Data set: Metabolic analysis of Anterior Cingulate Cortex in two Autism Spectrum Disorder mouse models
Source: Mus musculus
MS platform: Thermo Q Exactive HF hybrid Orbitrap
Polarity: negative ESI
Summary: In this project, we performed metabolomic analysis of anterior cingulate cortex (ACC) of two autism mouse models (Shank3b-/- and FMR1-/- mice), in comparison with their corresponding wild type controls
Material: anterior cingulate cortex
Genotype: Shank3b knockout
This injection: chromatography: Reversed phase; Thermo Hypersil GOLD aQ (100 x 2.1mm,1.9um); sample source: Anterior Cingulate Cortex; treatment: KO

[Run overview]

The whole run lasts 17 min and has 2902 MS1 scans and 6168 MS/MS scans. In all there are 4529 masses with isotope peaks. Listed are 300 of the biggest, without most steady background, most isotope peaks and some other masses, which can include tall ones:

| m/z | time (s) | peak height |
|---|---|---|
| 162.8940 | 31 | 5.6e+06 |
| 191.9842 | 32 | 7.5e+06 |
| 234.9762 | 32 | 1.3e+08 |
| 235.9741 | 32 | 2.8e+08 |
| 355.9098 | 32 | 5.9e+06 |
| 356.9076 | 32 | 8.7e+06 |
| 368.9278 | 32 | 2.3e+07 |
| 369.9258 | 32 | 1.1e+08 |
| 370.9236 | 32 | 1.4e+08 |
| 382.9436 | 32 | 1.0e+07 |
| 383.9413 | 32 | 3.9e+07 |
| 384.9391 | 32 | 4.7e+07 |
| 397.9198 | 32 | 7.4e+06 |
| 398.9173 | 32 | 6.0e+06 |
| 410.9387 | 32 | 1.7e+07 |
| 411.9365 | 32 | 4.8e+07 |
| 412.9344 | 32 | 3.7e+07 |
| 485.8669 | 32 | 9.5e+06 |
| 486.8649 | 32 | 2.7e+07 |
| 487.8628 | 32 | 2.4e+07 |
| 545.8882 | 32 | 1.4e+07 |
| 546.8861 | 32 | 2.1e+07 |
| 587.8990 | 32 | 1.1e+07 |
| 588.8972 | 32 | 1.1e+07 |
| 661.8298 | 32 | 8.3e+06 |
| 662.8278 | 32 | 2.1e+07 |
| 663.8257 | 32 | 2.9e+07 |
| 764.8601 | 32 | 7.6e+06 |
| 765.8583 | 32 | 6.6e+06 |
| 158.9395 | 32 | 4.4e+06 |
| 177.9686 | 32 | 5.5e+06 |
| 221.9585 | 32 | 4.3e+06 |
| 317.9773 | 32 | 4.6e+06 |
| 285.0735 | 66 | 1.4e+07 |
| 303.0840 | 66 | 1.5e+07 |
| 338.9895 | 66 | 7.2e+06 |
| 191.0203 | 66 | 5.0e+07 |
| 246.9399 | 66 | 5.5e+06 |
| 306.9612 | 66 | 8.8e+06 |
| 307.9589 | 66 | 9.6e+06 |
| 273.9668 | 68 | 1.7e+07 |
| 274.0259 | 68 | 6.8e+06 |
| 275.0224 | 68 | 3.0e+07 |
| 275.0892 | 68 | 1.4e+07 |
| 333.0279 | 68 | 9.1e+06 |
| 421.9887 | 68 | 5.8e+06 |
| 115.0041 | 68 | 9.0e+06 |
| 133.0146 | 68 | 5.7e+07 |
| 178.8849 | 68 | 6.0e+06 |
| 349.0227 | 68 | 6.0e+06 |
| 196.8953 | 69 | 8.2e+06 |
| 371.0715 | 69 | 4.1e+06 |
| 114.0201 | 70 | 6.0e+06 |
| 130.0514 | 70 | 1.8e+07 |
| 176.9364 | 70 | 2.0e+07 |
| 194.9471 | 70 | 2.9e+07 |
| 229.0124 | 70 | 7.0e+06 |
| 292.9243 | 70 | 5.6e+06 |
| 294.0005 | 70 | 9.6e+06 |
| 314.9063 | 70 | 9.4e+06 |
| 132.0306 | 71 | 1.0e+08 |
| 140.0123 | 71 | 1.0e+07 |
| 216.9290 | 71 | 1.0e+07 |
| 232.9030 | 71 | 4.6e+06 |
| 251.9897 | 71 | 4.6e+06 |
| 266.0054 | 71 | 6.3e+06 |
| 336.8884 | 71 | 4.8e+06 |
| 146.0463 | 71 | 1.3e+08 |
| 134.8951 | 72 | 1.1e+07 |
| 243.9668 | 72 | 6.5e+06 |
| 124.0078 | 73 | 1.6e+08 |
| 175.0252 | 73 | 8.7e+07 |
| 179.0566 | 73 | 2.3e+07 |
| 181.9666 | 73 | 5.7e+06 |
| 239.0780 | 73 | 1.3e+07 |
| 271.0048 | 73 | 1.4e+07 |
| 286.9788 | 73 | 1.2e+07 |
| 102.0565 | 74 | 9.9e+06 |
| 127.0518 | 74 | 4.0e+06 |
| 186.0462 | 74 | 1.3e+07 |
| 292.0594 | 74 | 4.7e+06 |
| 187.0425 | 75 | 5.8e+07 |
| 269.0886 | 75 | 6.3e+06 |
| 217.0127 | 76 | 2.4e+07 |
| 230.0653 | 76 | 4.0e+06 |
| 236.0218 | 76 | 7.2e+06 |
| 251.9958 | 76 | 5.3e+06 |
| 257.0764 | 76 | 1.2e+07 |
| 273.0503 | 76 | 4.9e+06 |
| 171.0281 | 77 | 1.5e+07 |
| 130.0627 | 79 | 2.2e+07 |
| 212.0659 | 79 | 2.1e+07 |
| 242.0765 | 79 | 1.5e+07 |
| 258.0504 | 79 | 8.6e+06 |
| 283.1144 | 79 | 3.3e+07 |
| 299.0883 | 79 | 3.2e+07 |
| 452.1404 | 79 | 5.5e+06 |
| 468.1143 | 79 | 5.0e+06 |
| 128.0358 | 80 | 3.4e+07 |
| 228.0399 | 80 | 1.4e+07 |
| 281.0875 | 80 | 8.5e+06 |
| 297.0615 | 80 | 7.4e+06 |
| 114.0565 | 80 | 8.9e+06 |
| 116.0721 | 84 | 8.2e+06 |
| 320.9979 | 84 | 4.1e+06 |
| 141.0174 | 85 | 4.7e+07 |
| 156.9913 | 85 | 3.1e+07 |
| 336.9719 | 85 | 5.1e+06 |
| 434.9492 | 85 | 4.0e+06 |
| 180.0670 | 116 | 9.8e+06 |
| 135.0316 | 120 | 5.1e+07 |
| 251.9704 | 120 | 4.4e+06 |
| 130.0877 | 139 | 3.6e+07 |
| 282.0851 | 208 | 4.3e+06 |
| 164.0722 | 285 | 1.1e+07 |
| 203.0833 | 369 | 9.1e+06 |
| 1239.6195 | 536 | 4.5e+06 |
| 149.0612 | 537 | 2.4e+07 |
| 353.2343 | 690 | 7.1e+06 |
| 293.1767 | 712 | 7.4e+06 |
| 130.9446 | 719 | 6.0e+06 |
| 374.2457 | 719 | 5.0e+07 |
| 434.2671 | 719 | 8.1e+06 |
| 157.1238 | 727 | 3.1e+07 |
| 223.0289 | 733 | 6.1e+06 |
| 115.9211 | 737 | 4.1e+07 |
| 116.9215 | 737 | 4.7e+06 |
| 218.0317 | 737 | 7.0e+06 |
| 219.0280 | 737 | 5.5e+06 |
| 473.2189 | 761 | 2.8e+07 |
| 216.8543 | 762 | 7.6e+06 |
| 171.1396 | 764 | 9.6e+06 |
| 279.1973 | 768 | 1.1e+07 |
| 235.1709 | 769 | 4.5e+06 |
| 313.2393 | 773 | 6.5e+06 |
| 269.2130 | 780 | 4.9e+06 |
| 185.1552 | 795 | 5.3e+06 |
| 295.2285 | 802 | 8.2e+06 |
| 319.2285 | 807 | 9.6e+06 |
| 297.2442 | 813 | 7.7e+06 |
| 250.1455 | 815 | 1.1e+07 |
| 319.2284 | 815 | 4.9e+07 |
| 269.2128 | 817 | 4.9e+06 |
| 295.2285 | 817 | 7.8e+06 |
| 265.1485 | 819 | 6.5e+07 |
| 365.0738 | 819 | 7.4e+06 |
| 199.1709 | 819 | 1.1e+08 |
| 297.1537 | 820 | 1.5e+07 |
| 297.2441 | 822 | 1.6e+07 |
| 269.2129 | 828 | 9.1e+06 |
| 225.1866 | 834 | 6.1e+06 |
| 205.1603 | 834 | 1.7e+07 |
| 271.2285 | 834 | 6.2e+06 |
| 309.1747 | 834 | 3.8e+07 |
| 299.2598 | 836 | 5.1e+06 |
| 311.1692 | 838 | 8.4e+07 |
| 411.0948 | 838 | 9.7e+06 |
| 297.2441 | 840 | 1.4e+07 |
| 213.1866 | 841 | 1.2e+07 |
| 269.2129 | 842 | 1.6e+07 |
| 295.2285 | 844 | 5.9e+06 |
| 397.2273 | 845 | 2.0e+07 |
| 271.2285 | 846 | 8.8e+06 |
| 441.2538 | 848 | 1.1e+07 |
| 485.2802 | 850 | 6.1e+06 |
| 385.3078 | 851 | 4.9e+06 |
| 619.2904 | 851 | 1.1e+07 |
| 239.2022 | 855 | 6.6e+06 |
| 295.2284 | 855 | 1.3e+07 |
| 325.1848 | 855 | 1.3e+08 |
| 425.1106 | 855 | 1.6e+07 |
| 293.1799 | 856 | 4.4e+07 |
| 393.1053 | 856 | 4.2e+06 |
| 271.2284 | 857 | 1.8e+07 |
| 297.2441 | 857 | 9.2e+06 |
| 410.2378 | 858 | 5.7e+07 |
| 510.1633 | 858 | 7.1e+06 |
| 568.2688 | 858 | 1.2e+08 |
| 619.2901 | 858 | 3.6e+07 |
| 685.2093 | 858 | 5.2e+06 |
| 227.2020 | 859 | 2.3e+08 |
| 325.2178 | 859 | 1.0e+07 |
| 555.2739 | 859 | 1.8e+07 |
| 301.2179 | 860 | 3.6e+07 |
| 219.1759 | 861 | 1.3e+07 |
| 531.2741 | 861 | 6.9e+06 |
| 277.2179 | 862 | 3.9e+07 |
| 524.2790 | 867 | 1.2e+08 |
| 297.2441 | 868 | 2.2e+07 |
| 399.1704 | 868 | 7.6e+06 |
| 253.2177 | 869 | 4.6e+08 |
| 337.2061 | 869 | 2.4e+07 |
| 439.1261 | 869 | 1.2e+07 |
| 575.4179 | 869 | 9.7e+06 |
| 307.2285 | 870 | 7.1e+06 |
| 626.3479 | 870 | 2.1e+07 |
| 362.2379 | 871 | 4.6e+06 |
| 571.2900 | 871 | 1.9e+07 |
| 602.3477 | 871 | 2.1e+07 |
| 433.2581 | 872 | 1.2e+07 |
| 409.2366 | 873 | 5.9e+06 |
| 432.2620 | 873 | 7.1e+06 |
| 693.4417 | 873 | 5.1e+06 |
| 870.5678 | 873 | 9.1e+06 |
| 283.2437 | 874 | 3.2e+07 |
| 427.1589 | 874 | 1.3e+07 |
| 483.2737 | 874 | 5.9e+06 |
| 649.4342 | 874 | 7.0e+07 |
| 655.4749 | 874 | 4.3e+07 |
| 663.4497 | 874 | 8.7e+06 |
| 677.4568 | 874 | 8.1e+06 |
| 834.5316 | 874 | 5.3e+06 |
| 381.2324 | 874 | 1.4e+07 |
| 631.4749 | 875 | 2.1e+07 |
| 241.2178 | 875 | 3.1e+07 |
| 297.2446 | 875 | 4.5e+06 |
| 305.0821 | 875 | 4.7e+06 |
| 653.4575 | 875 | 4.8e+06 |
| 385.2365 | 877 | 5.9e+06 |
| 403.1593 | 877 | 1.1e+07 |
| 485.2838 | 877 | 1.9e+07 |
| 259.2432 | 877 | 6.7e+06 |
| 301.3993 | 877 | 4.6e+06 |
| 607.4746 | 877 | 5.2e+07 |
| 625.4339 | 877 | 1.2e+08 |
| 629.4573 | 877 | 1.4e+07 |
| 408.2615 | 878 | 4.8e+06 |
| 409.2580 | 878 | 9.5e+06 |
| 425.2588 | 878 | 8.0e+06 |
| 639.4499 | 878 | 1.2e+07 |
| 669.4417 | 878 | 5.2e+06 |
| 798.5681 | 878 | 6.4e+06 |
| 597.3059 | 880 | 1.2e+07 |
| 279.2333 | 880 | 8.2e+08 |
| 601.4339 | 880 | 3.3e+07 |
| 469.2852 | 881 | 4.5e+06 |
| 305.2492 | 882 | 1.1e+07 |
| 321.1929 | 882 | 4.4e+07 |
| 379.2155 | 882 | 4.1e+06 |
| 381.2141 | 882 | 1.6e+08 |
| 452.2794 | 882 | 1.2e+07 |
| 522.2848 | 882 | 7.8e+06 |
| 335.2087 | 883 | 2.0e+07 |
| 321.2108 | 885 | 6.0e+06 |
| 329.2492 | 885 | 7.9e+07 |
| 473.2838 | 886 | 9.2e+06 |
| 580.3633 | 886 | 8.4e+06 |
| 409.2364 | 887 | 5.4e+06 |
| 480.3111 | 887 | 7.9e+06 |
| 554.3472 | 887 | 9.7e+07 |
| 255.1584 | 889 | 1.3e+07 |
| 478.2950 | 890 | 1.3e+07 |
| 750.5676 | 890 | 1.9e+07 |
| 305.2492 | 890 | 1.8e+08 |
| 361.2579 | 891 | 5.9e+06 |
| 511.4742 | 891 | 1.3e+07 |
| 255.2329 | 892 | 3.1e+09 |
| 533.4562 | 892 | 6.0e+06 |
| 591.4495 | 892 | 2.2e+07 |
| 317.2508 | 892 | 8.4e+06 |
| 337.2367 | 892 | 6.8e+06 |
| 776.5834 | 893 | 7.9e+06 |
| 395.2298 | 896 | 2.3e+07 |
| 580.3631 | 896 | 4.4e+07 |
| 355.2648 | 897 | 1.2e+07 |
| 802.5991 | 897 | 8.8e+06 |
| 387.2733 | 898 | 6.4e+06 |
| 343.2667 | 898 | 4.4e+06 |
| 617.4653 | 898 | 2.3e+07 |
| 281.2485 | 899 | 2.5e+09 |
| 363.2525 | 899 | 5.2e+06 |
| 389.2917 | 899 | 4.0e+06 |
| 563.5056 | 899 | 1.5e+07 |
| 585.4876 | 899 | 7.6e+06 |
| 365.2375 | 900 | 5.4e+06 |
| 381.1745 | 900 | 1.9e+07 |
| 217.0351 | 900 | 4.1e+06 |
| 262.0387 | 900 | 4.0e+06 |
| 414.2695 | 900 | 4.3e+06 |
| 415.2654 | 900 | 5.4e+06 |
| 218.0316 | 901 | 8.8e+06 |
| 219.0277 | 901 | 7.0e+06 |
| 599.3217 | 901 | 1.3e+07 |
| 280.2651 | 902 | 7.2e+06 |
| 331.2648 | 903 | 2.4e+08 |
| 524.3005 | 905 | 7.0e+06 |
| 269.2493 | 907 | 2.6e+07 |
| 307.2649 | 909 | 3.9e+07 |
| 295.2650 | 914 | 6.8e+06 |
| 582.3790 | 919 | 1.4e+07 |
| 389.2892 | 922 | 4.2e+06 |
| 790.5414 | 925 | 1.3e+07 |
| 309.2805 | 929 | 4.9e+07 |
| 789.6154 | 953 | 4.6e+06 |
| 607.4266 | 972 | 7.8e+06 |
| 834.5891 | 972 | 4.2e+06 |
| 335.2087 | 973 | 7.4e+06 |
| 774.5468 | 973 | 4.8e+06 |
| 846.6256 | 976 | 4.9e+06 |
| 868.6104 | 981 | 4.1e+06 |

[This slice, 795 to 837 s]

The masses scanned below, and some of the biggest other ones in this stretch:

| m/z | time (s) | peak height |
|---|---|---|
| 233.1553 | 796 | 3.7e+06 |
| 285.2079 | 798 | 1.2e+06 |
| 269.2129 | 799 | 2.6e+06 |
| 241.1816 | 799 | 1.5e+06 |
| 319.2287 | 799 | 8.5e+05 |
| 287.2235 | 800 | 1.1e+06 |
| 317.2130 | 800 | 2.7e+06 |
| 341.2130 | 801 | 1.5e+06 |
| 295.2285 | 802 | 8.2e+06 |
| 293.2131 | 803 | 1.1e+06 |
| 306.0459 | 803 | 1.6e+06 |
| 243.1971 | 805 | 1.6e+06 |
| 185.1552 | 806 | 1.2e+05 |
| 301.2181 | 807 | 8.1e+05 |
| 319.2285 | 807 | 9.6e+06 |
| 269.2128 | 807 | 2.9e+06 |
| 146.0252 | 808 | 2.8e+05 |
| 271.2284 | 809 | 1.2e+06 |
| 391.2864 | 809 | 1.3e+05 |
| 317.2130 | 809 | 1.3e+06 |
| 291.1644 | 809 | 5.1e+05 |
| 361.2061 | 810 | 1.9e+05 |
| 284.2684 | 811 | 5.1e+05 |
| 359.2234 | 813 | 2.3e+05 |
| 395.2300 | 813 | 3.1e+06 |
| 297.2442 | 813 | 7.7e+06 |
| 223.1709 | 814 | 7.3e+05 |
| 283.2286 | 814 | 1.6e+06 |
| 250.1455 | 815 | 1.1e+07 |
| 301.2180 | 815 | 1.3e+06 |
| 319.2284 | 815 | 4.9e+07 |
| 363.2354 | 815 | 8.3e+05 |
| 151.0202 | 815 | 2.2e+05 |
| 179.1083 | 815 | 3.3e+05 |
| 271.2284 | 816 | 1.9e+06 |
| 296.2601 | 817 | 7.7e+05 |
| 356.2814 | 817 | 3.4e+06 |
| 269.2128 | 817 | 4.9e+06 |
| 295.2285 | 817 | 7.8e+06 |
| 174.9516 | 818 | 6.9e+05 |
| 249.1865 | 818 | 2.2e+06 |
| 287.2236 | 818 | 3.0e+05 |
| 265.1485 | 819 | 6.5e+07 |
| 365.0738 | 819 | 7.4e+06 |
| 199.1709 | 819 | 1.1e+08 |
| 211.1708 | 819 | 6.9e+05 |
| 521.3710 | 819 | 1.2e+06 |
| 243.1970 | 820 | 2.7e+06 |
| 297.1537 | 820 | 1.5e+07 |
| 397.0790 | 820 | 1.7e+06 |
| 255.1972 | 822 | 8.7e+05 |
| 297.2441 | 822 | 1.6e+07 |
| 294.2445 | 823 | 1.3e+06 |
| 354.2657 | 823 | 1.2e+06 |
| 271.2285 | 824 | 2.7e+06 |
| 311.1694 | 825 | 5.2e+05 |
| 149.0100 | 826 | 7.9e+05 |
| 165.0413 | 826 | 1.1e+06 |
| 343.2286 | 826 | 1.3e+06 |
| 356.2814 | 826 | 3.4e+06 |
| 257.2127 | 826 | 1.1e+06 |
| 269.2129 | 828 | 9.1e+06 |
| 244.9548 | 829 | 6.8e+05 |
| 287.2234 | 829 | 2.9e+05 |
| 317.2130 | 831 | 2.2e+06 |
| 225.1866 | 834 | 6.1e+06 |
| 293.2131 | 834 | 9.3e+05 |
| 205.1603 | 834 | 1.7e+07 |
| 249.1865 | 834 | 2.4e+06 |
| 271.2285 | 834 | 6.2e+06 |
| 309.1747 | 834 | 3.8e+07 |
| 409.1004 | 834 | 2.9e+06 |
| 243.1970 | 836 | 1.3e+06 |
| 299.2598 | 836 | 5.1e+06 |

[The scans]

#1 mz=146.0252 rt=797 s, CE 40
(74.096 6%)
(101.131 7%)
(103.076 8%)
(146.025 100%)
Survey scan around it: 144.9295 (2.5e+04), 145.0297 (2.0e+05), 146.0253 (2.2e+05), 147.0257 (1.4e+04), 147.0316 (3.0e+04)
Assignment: Likely formula C8H5NO2 ([M-H]-, ion C8H4NO2-).

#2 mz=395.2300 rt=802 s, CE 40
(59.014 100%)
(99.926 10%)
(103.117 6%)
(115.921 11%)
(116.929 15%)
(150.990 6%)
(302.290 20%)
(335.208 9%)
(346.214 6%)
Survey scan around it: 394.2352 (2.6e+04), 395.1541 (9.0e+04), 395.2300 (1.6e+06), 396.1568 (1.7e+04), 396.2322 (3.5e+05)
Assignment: Tentative formulas, best first: C18H35O9-, score 0.31. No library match.

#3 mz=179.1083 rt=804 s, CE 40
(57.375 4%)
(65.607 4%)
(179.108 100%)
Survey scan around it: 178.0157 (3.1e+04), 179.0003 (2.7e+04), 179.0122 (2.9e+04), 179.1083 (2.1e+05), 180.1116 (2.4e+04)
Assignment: Ion formula probably C11H15O2-. A better scan would help confirm this.

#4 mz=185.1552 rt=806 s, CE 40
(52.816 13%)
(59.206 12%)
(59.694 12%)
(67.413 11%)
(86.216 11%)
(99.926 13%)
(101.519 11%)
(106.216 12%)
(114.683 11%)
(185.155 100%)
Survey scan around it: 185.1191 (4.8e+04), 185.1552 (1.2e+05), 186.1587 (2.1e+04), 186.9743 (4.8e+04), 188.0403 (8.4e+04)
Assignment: Ion formula probably C11H21O2-. A better scan would help confirm this.

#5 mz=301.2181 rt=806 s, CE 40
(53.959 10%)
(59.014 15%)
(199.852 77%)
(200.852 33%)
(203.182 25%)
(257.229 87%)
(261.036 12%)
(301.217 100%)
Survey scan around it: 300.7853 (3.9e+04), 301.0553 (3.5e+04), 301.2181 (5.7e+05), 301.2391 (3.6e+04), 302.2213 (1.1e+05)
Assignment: Mass differences fit CO2 to 257.229. Assigned ions: 257.229 C19H29-, 203.182 C15H23-, 59.014 C2H3O2-. Tentatively the lipid FA 20:5 (C20H30O2, [M-H]-).

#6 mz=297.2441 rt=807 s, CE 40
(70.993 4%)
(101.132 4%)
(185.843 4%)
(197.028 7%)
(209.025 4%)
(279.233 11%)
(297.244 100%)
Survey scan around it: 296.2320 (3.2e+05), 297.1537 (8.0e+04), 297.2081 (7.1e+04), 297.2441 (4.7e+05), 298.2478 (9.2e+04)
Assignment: Mass differences fit H2O to 279.233. Composition C18H33O3-; not identified further.

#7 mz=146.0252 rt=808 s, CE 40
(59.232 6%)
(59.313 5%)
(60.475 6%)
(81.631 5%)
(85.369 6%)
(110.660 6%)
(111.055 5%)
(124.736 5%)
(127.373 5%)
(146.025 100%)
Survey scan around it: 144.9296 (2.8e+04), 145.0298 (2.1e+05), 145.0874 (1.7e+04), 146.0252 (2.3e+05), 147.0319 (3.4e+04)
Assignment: Ion formula probably C8H4NO2-. A better scan would help confirm this.

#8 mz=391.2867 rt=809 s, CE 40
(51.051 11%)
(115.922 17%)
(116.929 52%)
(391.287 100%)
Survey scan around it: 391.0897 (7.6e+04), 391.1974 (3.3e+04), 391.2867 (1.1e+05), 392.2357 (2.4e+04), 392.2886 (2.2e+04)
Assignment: Ion formula probably C24H39O4-.

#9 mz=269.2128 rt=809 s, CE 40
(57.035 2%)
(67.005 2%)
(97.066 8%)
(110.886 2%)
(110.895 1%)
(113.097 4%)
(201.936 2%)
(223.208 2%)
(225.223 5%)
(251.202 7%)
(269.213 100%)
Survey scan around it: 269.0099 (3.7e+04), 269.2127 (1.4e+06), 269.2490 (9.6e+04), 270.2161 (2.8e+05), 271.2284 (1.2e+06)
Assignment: Composition C16H29O3-; not identified further.

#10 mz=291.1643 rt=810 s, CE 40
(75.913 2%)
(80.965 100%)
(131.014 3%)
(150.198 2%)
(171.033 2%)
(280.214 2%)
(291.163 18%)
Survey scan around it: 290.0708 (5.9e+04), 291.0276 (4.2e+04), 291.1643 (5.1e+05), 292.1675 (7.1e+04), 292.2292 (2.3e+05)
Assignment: Ion formula probably C14H27O4S-.

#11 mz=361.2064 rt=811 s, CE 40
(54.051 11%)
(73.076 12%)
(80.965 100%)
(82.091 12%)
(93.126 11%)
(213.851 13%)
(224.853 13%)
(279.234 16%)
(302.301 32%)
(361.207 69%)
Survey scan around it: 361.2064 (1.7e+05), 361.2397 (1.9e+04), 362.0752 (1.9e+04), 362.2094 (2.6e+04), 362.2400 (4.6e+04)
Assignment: Ion formula probably C18H33O5S-.
Possible structures for C18H34O5S [M-H]- (probability): 9-sulfooctadec-9-enoic acid, CCCCCCCCC=C(CCCCCCCC(=O)O)S(=O)(=O)O 0.11; 8-sulfooctadec-9-enoic acid, CCCCCCCCC=CC(CCCCCCC(=O)O)S(=O)(=O)O 0.04; other 0.85

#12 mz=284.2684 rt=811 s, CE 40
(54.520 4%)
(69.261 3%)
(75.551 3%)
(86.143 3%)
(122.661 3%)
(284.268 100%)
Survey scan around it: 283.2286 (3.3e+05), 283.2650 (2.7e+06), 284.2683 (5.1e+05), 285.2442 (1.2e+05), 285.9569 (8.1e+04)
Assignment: Ion formula probably C18H35O2-. What was isolated is the M+1 isotope of that ion.

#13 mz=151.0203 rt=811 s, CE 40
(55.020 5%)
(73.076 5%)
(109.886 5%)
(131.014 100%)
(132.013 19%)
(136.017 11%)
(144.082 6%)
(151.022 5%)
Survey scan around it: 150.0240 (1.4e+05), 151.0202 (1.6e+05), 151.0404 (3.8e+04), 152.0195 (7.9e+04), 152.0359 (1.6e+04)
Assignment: Mass differences fit HF to 131.014. Formula: undetermined. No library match.

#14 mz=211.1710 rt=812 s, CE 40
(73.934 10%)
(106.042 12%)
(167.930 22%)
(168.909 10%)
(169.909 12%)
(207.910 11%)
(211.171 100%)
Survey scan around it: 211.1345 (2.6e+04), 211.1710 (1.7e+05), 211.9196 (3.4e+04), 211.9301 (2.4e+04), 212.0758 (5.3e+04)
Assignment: Ion formula probably C13H23O2-.

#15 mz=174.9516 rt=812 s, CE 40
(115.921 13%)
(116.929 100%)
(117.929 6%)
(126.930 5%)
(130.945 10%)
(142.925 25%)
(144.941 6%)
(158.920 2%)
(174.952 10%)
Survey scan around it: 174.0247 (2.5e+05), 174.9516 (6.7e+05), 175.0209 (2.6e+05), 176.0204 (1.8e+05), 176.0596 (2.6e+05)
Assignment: Reads as inorganic or metal-containing ion.

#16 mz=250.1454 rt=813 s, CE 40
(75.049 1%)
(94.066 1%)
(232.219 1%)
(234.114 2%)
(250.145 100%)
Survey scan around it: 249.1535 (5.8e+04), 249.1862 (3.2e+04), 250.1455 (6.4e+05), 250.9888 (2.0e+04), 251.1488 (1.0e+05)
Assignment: Assigned ions: 234.114 C13H16NO3-, 94.066 C6H8N-. Ion formula probably C14H20NO3-.
Possible structures for C14H21NO3 [M-H]- (probability): 2,6-Di-tert-butyl-4-nitrophenol, CC(C)(C)c1cc([N+](=O)[O-])cc(C(C)(C)C)c1O 0.37; 2,4-di-tert-butyl-6-nitrophenol, CC(C)(C)c1cc([N+](=O)[O-])c(O)c(C(C)(C)C)c1 0.10; other 0.53

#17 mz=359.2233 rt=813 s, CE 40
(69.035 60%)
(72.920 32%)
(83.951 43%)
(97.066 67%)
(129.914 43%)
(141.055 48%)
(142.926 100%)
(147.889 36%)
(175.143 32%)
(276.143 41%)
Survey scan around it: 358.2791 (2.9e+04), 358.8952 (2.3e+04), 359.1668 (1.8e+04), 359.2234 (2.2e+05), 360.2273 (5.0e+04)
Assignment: Peaks explained: 141.055 C7H9O3-, 97.066 C6H9O-, 69.035 C4H5O-. Ion formula probably C22H31O4-. Much of the strong signal is not assigned to this ion.

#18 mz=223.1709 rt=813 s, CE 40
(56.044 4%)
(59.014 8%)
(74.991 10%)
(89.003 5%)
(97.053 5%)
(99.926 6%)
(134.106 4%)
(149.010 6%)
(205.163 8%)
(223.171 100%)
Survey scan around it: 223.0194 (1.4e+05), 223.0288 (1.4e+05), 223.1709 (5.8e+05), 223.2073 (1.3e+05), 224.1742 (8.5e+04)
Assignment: Ion formula probably C14H23O2-.

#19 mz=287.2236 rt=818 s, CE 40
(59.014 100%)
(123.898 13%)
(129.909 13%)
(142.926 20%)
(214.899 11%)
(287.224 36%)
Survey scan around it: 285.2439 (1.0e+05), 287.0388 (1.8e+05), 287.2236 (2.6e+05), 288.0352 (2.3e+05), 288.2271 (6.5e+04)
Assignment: Composition C16H31O4-; not identified further.

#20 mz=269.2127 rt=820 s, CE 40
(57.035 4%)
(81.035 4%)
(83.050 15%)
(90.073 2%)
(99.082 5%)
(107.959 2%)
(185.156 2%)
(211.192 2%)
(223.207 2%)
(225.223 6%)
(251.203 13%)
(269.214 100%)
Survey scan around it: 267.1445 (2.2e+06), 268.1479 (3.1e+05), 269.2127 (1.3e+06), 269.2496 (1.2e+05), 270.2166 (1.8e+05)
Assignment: Composition C16H29O3-; not identified further. Class: Fatty Acyls.

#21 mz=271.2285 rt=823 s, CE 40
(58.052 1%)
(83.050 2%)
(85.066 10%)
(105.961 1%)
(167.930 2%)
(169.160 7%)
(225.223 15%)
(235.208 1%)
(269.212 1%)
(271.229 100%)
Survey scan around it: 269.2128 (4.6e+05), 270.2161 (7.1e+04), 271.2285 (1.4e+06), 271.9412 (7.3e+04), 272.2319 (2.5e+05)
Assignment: Composition C16H31O3-; not identified further. Class: Fatty Acyls.

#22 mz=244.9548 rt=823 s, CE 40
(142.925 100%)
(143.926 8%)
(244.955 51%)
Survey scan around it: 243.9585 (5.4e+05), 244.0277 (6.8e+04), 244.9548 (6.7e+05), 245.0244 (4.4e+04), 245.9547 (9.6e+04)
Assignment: Formula C5H6BrF3N2O ([M-H]-), rings plus double bonds: 2. No structure assigned.

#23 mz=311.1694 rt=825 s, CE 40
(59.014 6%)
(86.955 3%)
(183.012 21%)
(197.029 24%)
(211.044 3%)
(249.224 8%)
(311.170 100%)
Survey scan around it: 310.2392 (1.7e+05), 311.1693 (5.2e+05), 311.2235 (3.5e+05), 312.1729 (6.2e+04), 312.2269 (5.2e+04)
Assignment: Fragment formulas: 211.044 C10H11O3S-, 197.029 C9H9O3S-, 183.012 C8H7O3S-, 59.014 C2H3O2-. Likely formula C17H28O3S ([M-H]-, ion C17H27O3S-). Class: Benzene and substituted derivatives.
Possible structures for C17H28O3S [M-H]- (probability): 4-undecan-3-ylbenzenesulfonic acid, CCCCCCCCC(CC)c1ccc(S(=O)(=O)O)cc1 0.05; 4-undecan-4-ylbenzenesulfonic acid, CCCCCCCC(CCC)c1ccc(S(=O)(=O)O)cc1 (in silico) 0.04; C11-LAS, CCCCCCC(CCCC)c1ccc(S(=O)(=O)O)cc1 0.03; other 0.88

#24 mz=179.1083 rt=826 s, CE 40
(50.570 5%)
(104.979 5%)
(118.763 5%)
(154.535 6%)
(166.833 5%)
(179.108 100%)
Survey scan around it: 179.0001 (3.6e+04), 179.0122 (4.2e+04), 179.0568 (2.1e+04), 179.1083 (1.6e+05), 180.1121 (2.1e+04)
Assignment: Ion formula probably C11H15O2-. A better scan would help confirm this.

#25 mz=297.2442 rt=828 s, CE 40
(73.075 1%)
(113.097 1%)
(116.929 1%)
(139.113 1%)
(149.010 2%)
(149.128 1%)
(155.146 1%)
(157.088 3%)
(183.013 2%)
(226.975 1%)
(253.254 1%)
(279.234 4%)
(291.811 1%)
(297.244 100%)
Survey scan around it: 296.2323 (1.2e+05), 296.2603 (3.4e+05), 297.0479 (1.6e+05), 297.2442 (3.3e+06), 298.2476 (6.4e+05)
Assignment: Peaks explained: 279.234 C18H31O2-, 157.088 C8H13O3-, 139.113 C9H15O-. Composition C18H33O3-; not identified further. Class: Fatty Acyls.

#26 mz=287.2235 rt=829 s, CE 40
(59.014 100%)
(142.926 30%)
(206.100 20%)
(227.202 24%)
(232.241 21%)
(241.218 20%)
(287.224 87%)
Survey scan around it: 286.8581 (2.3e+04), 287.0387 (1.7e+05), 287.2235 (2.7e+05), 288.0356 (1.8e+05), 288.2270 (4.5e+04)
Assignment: Fragment formulas: 241.218 C15H29O2-, 227.202 C14H27O2-, 59.014 C2H3O2-. Composition C16H31O4-; not identified further.

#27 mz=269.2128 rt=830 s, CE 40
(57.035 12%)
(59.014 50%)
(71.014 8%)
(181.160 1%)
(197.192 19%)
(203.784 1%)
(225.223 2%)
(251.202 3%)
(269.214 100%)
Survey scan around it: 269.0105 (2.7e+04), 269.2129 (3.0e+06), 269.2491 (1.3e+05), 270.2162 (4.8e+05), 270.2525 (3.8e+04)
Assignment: Composition C16H29O3-; not identified further. Class: Fatty Acyls.

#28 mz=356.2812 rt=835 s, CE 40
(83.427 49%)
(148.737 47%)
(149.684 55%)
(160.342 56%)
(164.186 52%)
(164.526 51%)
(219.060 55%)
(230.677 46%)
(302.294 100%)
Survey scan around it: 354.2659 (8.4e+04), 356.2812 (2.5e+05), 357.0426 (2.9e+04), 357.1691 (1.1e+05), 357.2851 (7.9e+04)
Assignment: Ion formula probably C20H38NO4-. A better scan would help confirm this. Much of the strong signal is not assigned to this ion.

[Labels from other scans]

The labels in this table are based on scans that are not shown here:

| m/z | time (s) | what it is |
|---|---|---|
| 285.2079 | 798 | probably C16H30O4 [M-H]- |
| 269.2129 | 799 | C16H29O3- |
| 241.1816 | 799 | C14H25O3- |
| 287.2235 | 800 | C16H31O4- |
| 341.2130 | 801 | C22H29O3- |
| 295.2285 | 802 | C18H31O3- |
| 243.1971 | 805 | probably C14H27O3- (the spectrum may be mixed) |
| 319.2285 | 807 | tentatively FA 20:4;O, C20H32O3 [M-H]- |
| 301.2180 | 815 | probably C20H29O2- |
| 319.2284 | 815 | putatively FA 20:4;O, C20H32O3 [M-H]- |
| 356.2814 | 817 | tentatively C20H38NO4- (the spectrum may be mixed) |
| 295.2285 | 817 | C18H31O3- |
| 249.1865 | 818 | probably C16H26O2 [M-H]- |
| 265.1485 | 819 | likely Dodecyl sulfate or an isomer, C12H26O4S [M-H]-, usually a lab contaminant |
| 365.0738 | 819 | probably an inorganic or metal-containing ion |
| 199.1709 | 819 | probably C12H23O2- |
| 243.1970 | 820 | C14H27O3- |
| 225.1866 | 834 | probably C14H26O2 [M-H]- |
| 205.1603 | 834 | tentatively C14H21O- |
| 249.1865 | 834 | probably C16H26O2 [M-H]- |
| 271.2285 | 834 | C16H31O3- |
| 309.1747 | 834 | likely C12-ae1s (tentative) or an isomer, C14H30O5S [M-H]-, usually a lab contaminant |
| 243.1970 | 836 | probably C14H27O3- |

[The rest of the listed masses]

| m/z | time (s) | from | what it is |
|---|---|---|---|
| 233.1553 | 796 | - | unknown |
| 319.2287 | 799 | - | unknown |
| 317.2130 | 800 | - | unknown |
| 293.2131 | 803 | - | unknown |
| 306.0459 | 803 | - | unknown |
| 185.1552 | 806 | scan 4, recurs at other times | tentatively C11H21O2- (perhaps background, or a peak's tail) |
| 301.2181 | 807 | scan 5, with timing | tentatively FA 20:5, C20H30O2 [M-H]-, though it may just be [M-H-H2O]- of the molecule that gives 319.2285 (tentatively FA 20:4;O) |
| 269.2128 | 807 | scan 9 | C16H29O3- |
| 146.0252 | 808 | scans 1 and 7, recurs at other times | probably C8H5NO2 [M-H]- (perhaps background, or a peak's tail) |
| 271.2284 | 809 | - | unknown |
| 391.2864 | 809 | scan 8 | tentatively C24H39O4- |
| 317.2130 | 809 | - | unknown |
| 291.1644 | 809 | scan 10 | tentatively C14H27O4S- |
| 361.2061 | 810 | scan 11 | tentatively C18H33O5S- |
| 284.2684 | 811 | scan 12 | perhaps an isotope peak of C18H35O2- |
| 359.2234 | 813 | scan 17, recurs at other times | tentatively C22H31O4- (the spectrum may be mixed) (perhaps background, or a peak's tail) |
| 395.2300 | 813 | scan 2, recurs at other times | unknown (perhaps background, or a peak's tail) |
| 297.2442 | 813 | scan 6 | probably C18H33O3- |
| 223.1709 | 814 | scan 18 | tentatively C14H23O2- |
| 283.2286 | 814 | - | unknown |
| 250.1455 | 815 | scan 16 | tentatively C14H20NO3- |
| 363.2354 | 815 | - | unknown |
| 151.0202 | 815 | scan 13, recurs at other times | unknown (perhaps background, or a peak's tail) |
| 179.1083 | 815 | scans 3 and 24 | tentatively C11H15O2- |
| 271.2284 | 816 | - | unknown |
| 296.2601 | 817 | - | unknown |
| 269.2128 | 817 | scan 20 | C16H29O3- |
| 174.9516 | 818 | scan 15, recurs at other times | probably an inorganic or metal-containing ion (perhaps background, or a peak's tail) |
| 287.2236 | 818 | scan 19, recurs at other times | C16H31O4- (perhaps background, or a peak's tail) |
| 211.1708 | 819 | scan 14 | tentatively C13H23O2- |
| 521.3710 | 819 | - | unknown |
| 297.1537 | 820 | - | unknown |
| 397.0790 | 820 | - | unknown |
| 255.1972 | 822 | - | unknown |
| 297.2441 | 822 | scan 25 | C18H33O3- |
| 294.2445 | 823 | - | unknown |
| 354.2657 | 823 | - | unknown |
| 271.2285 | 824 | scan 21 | C16H31O3- |
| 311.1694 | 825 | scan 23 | probably C17H28O3S [M-H]- |
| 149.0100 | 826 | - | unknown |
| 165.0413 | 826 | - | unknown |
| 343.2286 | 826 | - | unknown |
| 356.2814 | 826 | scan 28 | tentatively C20H38NO4- (the spectrum may be mixed) |
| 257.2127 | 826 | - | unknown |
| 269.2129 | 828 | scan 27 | C16H29O3- |
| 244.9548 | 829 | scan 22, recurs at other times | probably C5H6BrF3N2O [M-H]- (perhaps background, or a peak's tail) |
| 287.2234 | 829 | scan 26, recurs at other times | C16H31O4- (perhaps background, or a peak's tail) |
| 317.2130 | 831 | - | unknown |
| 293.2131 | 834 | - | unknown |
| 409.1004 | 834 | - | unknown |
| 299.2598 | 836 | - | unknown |